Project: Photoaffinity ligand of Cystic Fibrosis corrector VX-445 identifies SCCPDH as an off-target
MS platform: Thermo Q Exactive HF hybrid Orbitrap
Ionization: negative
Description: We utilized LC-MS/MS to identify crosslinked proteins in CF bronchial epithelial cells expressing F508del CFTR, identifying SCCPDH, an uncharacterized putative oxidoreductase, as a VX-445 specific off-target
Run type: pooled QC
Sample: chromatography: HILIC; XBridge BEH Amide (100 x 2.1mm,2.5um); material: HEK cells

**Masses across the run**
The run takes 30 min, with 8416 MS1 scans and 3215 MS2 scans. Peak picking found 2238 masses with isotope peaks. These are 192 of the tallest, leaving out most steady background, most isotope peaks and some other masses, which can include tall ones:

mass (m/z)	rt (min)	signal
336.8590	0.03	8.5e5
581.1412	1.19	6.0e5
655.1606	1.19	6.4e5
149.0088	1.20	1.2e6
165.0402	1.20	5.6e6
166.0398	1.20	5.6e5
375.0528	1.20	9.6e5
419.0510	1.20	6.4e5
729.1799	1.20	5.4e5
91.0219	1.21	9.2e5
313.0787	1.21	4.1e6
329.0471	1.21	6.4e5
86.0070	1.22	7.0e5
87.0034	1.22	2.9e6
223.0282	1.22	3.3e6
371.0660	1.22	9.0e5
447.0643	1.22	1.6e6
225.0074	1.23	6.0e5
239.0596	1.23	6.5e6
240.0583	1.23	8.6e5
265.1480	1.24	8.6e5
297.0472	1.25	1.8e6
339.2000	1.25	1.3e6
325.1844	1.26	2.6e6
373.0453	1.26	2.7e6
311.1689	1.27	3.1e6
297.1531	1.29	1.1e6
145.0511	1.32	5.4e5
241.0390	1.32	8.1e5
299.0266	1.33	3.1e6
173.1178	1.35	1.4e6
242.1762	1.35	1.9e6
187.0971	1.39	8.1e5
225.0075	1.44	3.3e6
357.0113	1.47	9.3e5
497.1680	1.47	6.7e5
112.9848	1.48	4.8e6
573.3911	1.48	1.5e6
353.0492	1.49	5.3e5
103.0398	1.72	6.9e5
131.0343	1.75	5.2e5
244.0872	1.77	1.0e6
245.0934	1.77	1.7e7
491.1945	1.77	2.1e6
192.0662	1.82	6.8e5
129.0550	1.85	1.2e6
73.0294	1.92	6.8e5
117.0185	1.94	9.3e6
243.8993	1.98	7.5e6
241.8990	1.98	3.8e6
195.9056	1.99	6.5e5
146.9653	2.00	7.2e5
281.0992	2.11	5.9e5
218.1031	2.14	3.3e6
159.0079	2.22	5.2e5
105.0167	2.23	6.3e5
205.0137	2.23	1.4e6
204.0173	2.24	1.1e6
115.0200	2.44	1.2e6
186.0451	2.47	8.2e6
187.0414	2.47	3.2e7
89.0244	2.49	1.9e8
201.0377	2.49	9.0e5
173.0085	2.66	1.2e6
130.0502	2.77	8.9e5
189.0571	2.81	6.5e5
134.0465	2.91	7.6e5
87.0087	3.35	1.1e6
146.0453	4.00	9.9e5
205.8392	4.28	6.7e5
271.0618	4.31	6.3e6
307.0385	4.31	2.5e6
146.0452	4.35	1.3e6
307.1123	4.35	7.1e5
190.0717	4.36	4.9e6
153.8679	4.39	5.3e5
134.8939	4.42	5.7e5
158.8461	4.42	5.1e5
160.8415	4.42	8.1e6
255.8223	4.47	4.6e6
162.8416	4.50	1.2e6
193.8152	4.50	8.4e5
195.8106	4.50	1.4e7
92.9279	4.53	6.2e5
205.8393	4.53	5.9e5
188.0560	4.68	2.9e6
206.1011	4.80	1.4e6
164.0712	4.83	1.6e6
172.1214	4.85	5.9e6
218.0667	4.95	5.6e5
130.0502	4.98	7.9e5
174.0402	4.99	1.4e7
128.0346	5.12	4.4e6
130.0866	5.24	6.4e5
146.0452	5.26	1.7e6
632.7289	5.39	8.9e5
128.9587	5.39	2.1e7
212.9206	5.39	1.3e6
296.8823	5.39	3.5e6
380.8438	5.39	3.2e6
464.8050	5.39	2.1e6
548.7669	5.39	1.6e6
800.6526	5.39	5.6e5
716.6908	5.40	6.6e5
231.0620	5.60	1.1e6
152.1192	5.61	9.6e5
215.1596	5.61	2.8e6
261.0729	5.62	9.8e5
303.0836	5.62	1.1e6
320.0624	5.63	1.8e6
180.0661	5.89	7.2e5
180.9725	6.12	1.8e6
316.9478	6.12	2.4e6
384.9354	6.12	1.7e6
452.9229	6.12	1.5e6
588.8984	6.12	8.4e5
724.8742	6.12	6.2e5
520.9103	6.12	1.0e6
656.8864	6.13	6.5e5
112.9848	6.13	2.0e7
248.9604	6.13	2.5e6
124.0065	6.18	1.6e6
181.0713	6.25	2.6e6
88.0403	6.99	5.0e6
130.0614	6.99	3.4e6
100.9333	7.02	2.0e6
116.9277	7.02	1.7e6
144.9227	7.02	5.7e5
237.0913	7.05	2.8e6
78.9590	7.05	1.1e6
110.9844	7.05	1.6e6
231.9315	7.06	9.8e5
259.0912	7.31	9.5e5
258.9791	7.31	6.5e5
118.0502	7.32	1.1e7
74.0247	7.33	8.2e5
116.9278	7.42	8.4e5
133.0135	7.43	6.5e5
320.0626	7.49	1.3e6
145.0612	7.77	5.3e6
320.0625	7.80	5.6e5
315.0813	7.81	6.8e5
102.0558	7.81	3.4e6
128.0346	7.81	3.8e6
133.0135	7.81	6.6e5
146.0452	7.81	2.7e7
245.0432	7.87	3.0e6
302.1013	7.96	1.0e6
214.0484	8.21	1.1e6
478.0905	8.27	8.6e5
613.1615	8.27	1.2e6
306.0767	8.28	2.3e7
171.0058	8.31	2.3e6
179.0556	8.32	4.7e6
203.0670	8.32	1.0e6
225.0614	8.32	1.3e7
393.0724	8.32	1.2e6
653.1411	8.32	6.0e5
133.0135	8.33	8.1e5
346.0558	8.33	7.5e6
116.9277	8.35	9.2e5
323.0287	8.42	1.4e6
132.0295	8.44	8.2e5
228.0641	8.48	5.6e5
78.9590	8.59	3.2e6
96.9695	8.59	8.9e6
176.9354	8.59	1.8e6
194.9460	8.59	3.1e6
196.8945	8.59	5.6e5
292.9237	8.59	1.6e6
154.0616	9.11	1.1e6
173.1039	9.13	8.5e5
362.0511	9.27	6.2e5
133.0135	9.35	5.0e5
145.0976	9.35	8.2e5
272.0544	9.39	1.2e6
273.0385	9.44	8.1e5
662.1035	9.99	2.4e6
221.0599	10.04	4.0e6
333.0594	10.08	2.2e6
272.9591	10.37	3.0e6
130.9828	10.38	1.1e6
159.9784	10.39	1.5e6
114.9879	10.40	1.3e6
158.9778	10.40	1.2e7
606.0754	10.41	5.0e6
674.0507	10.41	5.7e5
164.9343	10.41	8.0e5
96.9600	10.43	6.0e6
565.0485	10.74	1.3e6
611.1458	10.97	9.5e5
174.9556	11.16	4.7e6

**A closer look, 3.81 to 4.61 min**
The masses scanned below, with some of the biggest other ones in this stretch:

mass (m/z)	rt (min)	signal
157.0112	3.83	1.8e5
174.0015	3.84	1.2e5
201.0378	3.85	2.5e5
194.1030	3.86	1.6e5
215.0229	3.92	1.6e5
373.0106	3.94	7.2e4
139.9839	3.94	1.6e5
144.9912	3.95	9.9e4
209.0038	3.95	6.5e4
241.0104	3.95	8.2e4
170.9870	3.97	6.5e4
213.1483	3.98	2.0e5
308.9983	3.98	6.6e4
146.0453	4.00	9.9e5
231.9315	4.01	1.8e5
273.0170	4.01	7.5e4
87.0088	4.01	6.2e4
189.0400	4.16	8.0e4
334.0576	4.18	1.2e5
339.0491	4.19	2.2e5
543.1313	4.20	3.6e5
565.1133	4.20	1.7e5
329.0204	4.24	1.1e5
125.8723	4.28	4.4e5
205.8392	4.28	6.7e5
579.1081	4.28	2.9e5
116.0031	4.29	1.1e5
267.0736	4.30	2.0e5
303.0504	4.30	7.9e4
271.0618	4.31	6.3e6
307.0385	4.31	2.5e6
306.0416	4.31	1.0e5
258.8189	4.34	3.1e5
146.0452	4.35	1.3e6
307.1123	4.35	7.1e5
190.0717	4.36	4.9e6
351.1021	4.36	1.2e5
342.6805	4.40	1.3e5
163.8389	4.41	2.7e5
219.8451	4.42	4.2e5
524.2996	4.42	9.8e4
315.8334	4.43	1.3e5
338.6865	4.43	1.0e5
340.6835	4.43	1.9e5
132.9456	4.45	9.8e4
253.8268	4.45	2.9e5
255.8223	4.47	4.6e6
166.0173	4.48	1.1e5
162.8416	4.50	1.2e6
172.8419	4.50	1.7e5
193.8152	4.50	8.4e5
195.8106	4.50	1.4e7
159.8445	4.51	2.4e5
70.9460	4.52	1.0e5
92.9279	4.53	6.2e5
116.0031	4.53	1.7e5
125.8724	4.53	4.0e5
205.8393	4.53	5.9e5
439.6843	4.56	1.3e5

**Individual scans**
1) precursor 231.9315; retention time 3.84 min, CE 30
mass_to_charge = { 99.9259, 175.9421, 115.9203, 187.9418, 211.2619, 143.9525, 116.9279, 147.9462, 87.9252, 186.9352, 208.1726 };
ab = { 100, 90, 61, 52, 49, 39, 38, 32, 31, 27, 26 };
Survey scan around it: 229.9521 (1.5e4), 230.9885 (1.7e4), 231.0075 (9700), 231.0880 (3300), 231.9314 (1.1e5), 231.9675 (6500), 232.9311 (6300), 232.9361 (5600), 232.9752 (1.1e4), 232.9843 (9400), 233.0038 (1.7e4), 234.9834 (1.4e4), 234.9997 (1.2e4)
Likely inorganic or metal-containing ion. Estimated probability 0.80.

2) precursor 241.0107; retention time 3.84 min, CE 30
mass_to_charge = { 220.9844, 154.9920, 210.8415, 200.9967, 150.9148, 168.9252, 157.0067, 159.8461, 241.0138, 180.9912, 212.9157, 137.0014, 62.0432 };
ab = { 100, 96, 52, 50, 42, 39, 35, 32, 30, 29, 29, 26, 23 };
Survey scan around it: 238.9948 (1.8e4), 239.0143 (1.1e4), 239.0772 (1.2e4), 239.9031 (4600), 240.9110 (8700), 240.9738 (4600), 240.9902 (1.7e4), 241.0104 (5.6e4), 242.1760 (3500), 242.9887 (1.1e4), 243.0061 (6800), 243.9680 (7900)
Ion formula probably C6H4F7O2-.

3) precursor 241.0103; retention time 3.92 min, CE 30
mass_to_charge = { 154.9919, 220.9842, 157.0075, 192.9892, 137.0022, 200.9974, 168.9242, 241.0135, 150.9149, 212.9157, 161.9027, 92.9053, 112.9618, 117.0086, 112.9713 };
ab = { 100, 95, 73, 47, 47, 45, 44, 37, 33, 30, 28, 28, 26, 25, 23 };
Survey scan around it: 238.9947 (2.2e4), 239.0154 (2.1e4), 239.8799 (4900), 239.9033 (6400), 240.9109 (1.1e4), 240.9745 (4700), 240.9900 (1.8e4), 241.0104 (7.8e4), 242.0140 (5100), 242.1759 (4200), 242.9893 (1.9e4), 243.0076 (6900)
Ion formula probably C6H4F7O2-.

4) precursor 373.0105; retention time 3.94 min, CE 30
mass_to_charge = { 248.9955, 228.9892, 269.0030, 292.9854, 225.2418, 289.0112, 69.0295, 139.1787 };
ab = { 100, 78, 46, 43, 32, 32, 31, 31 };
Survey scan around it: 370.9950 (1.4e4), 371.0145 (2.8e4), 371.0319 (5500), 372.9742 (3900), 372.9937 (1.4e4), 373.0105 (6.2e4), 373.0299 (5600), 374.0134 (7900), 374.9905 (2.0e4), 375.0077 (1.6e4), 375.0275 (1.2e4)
Likely metal adduct ion. Estimated probability 0.55.

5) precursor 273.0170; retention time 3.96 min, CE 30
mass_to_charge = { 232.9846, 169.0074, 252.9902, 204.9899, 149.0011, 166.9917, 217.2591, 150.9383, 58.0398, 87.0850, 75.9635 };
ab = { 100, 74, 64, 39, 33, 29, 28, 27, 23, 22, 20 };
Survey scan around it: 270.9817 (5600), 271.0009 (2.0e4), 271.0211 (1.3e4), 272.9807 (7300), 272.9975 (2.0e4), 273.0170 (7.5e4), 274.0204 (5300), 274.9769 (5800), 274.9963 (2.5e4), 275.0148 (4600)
Ranked ion formulas (unconfirmed): C9H9N2O6S-, score 0.21.

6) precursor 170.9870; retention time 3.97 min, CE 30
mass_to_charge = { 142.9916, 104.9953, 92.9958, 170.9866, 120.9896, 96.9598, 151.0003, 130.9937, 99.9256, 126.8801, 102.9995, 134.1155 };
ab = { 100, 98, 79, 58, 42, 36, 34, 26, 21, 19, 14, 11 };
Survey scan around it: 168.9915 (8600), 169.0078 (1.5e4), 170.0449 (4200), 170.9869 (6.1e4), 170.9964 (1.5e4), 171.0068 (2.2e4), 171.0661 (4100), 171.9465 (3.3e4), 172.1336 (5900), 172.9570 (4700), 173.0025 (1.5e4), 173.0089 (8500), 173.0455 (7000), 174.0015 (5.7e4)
Ion formula probably C5F5O-. Estimated probability 0.82.
Peak assignments: 92.9958 = C3F3- | 104.9953 = C4F3- | 120.9896 = C4F3O- | 142.9916 = C4F5- | 170.9866 = precursor
Structure candidates for C5HF5O [M-H]-, most likely first: 3,4,4,5,5-pentafluorocyclopent-2-en-1-one, O=C1C=C(F)C(F)(F)C1(F)F 0.07 | 2,3,4,5,6-pentafluoro-2H-pyran, FC1=C(F)C(F)=C(F)C(F)O1 0.04 | O=C1C(F)=CC(F)(F)C1(F)F (in silico) 0.04 | not listed 0.85

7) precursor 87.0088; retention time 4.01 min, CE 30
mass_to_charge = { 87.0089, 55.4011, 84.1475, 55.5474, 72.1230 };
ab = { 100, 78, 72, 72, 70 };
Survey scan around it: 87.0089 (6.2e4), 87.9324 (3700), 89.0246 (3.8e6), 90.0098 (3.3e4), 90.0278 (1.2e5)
Ion formula probably C3H3O3-. This scan alone may not settle the call. Much of the strong signal is not assigned to this ion.

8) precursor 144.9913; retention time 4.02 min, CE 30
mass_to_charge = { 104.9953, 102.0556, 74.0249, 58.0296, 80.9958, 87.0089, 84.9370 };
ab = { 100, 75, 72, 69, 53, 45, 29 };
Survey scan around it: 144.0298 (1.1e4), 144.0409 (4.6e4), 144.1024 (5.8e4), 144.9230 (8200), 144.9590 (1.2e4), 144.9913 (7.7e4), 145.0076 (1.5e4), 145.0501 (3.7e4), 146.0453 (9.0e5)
Ion formula probably C3HF4O2-. Much of the strong signal is not assigned to this ion.

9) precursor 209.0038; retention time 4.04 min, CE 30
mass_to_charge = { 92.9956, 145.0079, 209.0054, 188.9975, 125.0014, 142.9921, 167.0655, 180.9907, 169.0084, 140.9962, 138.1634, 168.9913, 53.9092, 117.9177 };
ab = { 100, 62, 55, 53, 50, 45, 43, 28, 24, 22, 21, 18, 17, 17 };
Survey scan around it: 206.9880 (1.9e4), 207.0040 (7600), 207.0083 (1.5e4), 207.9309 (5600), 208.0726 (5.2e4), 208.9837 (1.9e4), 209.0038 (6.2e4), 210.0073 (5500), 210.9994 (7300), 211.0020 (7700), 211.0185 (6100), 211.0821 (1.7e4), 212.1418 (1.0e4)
Ion formula probably C5H3F6O2-. Estimated probability 0.52.
Peak assignments: 92.9956 = C3F3- | 125.0014 = C4HF4- | 140.9962 = C4HF4O- | 142.9921 = C4F5- | 145.0079 = C4H2F5- | 188.9975 = C5H2F5O2- | 209.0054 = precursor

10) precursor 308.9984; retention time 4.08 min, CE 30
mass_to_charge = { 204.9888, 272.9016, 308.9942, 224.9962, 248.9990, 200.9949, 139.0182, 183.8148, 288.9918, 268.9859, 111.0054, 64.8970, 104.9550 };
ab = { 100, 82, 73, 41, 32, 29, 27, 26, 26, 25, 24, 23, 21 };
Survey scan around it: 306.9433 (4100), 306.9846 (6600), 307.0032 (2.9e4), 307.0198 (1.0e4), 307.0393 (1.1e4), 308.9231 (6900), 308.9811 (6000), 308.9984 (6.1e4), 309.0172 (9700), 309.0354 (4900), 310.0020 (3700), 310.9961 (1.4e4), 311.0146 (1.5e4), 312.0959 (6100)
Ion formula probably C7H5F7NaO4-. This ion alone may not settle the call. Estimated probability 0.60.
Peak assignments: 200.9949 = C4H3F5NaO2- | 224.9962 = C6H3F5NaO2- | 288.9918 = C7H4F6NaO4- | 308.9942 = precursor

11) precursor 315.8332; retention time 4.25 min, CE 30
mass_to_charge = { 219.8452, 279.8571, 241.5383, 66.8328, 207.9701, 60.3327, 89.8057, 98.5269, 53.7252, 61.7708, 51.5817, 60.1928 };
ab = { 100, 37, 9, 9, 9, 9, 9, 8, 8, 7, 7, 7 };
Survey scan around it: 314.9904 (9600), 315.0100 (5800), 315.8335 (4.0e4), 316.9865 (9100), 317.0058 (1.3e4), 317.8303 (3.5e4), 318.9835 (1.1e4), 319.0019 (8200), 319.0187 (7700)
Likely inorganic or metal-containing ion. This scan alone may not settle the call. Estimated probability 0.78.

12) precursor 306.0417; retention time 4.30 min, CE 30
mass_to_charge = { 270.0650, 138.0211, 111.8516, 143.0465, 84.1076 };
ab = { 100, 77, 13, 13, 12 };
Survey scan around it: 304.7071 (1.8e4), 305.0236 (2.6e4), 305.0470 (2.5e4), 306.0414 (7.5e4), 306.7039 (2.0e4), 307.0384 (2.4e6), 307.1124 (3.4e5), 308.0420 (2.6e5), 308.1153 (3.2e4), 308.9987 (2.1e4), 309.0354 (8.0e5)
Ranked ion formulas (unconfirmed): C11H14Cl2N3O3-, score 0.09. Mass differences fit HCl to 270.0650.

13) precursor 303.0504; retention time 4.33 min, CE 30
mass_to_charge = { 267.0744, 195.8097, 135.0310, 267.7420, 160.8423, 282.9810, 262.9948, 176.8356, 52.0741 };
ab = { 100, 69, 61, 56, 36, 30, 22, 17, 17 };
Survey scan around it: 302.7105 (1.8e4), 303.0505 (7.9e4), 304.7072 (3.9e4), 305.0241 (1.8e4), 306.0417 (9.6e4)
[M+Cl]- of C10H12N4O5; best candidate, uncertain: Inosine, O=c1nc[nH]c2c1ncn2C1OC(CO)C(O)C1O.

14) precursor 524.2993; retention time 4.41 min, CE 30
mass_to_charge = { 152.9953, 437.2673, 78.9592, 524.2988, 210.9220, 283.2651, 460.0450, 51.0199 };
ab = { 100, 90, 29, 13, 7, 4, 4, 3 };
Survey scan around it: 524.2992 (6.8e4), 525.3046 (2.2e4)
Lipid LPS 18:0 (C24H48NO9P, [M-H]-); chains and positions are not fixed. Estimated probability 0.97.
Peak assignments: 78.9592 = O3P- | 152.9953 = C3H6O5P- | 437.2673 = C21H42O7P- | 524.2988 = precursor

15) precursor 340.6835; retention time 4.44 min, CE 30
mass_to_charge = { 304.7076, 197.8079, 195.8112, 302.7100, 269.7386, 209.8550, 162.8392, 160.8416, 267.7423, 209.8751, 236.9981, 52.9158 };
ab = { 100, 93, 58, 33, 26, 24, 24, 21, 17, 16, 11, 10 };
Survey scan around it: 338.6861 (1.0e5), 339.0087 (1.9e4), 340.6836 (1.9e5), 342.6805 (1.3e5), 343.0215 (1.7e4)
Likely inorganic or metal-containing ion. Estimated probability 0.80.

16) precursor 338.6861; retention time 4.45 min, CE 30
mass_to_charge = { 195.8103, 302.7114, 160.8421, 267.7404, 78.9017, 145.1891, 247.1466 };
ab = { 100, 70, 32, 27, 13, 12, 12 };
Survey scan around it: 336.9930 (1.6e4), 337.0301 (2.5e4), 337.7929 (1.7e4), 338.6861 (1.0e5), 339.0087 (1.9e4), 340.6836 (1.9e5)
Likely inorganic or metal-containing ion. Estimated probability 0.80.

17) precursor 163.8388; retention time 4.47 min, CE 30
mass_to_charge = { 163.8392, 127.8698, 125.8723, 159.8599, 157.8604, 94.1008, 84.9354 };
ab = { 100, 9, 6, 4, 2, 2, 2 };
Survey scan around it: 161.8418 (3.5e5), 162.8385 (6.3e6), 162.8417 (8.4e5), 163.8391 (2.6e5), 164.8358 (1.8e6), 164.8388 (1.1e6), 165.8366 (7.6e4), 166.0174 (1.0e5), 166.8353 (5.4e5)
Likely inorganic or metal-containing ion. Estimated probability 0.80.

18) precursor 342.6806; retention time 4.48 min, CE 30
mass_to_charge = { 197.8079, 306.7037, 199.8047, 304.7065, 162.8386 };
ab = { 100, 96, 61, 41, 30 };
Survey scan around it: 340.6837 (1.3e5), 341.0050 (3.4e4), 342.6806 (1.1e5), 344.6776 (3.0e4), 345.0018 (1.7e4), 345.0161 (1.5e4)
Likely inorganic or metal-containing ion. Estimated probability 0.80.

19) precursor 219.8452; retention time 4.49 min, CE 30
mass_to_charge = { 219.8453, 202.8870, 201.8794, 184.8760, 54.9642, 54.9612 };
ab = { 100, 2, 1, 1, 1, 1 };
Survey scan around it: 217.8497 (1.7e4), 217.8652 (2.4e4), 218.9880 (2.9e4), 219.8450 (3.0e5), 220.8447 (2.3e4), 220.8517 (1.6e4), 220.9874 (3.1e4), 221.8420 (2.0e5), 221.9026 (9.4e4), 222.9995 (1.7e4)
Likely inorganic or metal-containing ion. Estimated probability 0.80.

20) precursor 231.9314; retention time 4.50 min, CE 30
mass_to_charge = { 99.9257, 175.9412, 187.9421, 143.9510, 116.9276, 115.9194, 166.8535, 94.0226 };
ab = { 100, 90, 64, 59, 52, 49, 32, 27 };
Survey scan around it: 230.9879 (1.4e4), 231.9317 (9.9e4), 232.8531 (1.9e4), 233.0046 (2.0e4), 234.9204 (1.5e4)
Likely inorganic or metal-containing ion. Estimated probability 0.80.

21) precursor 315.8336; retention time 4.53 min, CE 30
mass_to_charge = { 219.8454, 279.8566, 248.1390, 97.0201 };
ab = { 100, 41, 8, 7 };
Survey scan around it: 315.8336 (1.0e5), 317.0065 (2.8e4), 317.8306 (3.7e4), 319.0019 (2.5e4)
Likely inorganic or metal-containing ion. Estimated probability 0.65.

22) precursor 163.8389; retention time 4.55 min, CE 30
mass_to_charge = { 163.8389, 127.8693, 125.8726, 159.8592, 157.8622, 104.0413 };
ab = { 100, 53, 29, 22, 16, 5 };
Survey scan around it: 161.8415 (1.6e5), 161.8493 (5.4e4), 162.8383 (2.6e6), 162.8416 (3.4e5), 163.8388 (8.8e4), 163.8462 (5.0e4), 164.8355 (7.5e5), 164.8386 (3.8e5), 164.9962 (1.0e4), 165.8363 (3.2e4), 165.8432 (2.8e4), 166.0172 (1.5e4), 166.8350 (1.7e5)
Likely inorganic or metal-containing ion. Estimated probability 0.80.

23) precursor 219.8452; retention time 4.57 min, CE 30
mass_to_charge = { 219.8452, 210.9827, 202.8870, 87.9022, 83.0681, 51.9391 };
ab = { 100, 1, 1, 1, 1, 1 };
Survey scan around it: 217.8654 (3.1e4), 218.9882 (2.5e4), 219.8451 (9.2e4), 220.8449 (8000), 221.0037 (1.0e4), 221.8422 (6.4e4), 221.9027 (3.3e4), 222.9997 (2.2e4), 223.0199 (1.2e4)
Likely inorganic or metal-containing ion. Estimated probability 0.65.

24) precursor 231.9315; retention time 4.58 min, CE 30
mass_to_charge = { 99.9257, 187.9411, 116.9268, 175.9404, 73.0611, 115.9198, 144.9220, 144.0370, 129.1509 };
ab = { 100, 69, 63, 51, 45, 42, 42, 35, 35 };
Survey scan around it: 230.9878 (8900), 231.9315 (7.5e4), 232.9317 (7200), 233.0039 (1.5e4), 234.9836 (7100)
Likely inorganic or metal-containing ion. Estimated probability 0.80.

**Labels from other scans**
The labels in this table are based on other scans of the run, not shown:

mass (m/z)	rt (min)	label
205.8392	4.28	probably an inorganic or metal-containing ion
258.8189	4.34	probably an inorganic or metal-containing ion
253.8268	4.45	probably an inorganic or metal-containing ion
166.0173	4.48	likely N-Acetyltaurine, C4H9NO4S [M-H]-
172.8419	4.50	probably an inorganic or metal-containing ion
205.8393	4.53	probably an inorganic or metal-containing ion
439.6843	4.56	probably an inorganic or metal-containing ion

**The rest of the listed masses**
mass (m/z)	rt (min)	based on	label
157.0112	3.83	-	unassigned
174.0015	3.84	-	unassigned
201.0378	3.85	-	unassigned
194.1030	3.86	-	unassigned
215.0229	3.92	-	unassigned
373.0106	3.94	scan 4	probably a metal adduct ion
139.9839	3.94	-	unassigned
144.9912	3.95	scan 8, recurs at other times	tentatively C3HF4O2- (the spectrum may be mixed) (perhaps background, or a peak's tail)
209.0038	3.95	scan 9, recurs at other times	tentatively C5H3F6O2- (perhaps background, or a peak's tail)
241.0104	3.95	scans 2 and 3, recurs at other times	tentatively C6H4F7O2- (perhaps background, or a peak's tail)
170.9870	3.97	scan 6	tentatively C5F5O-
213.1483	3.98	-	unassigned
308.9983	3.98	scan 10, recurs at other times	tentatively C7H5F7NaO4- (perhaps background, or a peak's tail)
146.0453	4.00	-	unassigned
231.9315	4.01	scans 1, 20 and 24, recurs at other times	probably an inorganic or metal-containing ion (perhaps background, or a peak's tail)
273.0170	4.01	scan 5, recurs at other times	unassigned (perhaps background, or a peak's tail)
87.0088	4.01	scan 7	tentatively C3H3O3- (the spectrum may be mixed)
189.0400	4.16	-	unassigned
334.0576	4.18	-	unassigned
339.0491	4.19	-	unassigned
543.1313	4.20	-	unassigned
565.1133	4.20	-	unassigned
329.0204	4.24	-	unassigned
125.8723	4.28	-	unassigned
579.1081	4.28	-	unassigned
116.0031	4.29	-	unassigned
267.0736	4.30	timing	probably [M-H]- of the molecule that gives 303.0504 (tentatively Inosine)
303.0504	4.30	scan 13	tentatively Inosine, C10H12N4O5 [M+Cl]-
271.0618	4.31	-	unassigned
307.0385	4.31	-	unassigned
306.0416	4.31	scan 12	unassigned
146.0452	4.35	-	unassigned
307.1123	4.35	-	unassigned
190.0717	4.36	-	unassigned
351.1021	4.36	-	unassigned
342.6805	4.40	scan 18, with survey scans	probably an isotope peak of 340.6835
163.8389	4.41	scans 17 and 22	probably an inorganic or metal-containing ion
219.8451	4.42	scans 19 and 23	probably an inorganic or metal-containing ion
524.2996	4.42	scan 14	LPS 18:0, C24H48NO9P [M-H]-
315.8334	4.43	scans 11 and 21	probably an inorganic or metal-containing ion
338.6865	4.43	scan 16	probably an inorganic or metal-containing ion
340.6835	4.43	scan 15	probably an inorganic or metal-containing ion
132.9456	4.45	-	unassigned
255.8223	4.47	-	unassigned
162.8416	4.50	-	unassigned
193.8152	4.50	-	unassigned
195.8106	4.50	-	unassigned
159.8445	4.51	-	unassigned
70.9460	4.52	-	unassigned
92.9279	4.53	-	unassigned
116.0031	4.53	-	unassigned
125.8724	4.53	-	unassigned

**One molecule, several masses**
- At 4.30 min, 2 masses probably come from one molecule, tentatively Inosine (C10H12N4O5): 303.0504 [M+Cl]- and 267.0736 [M-H]-.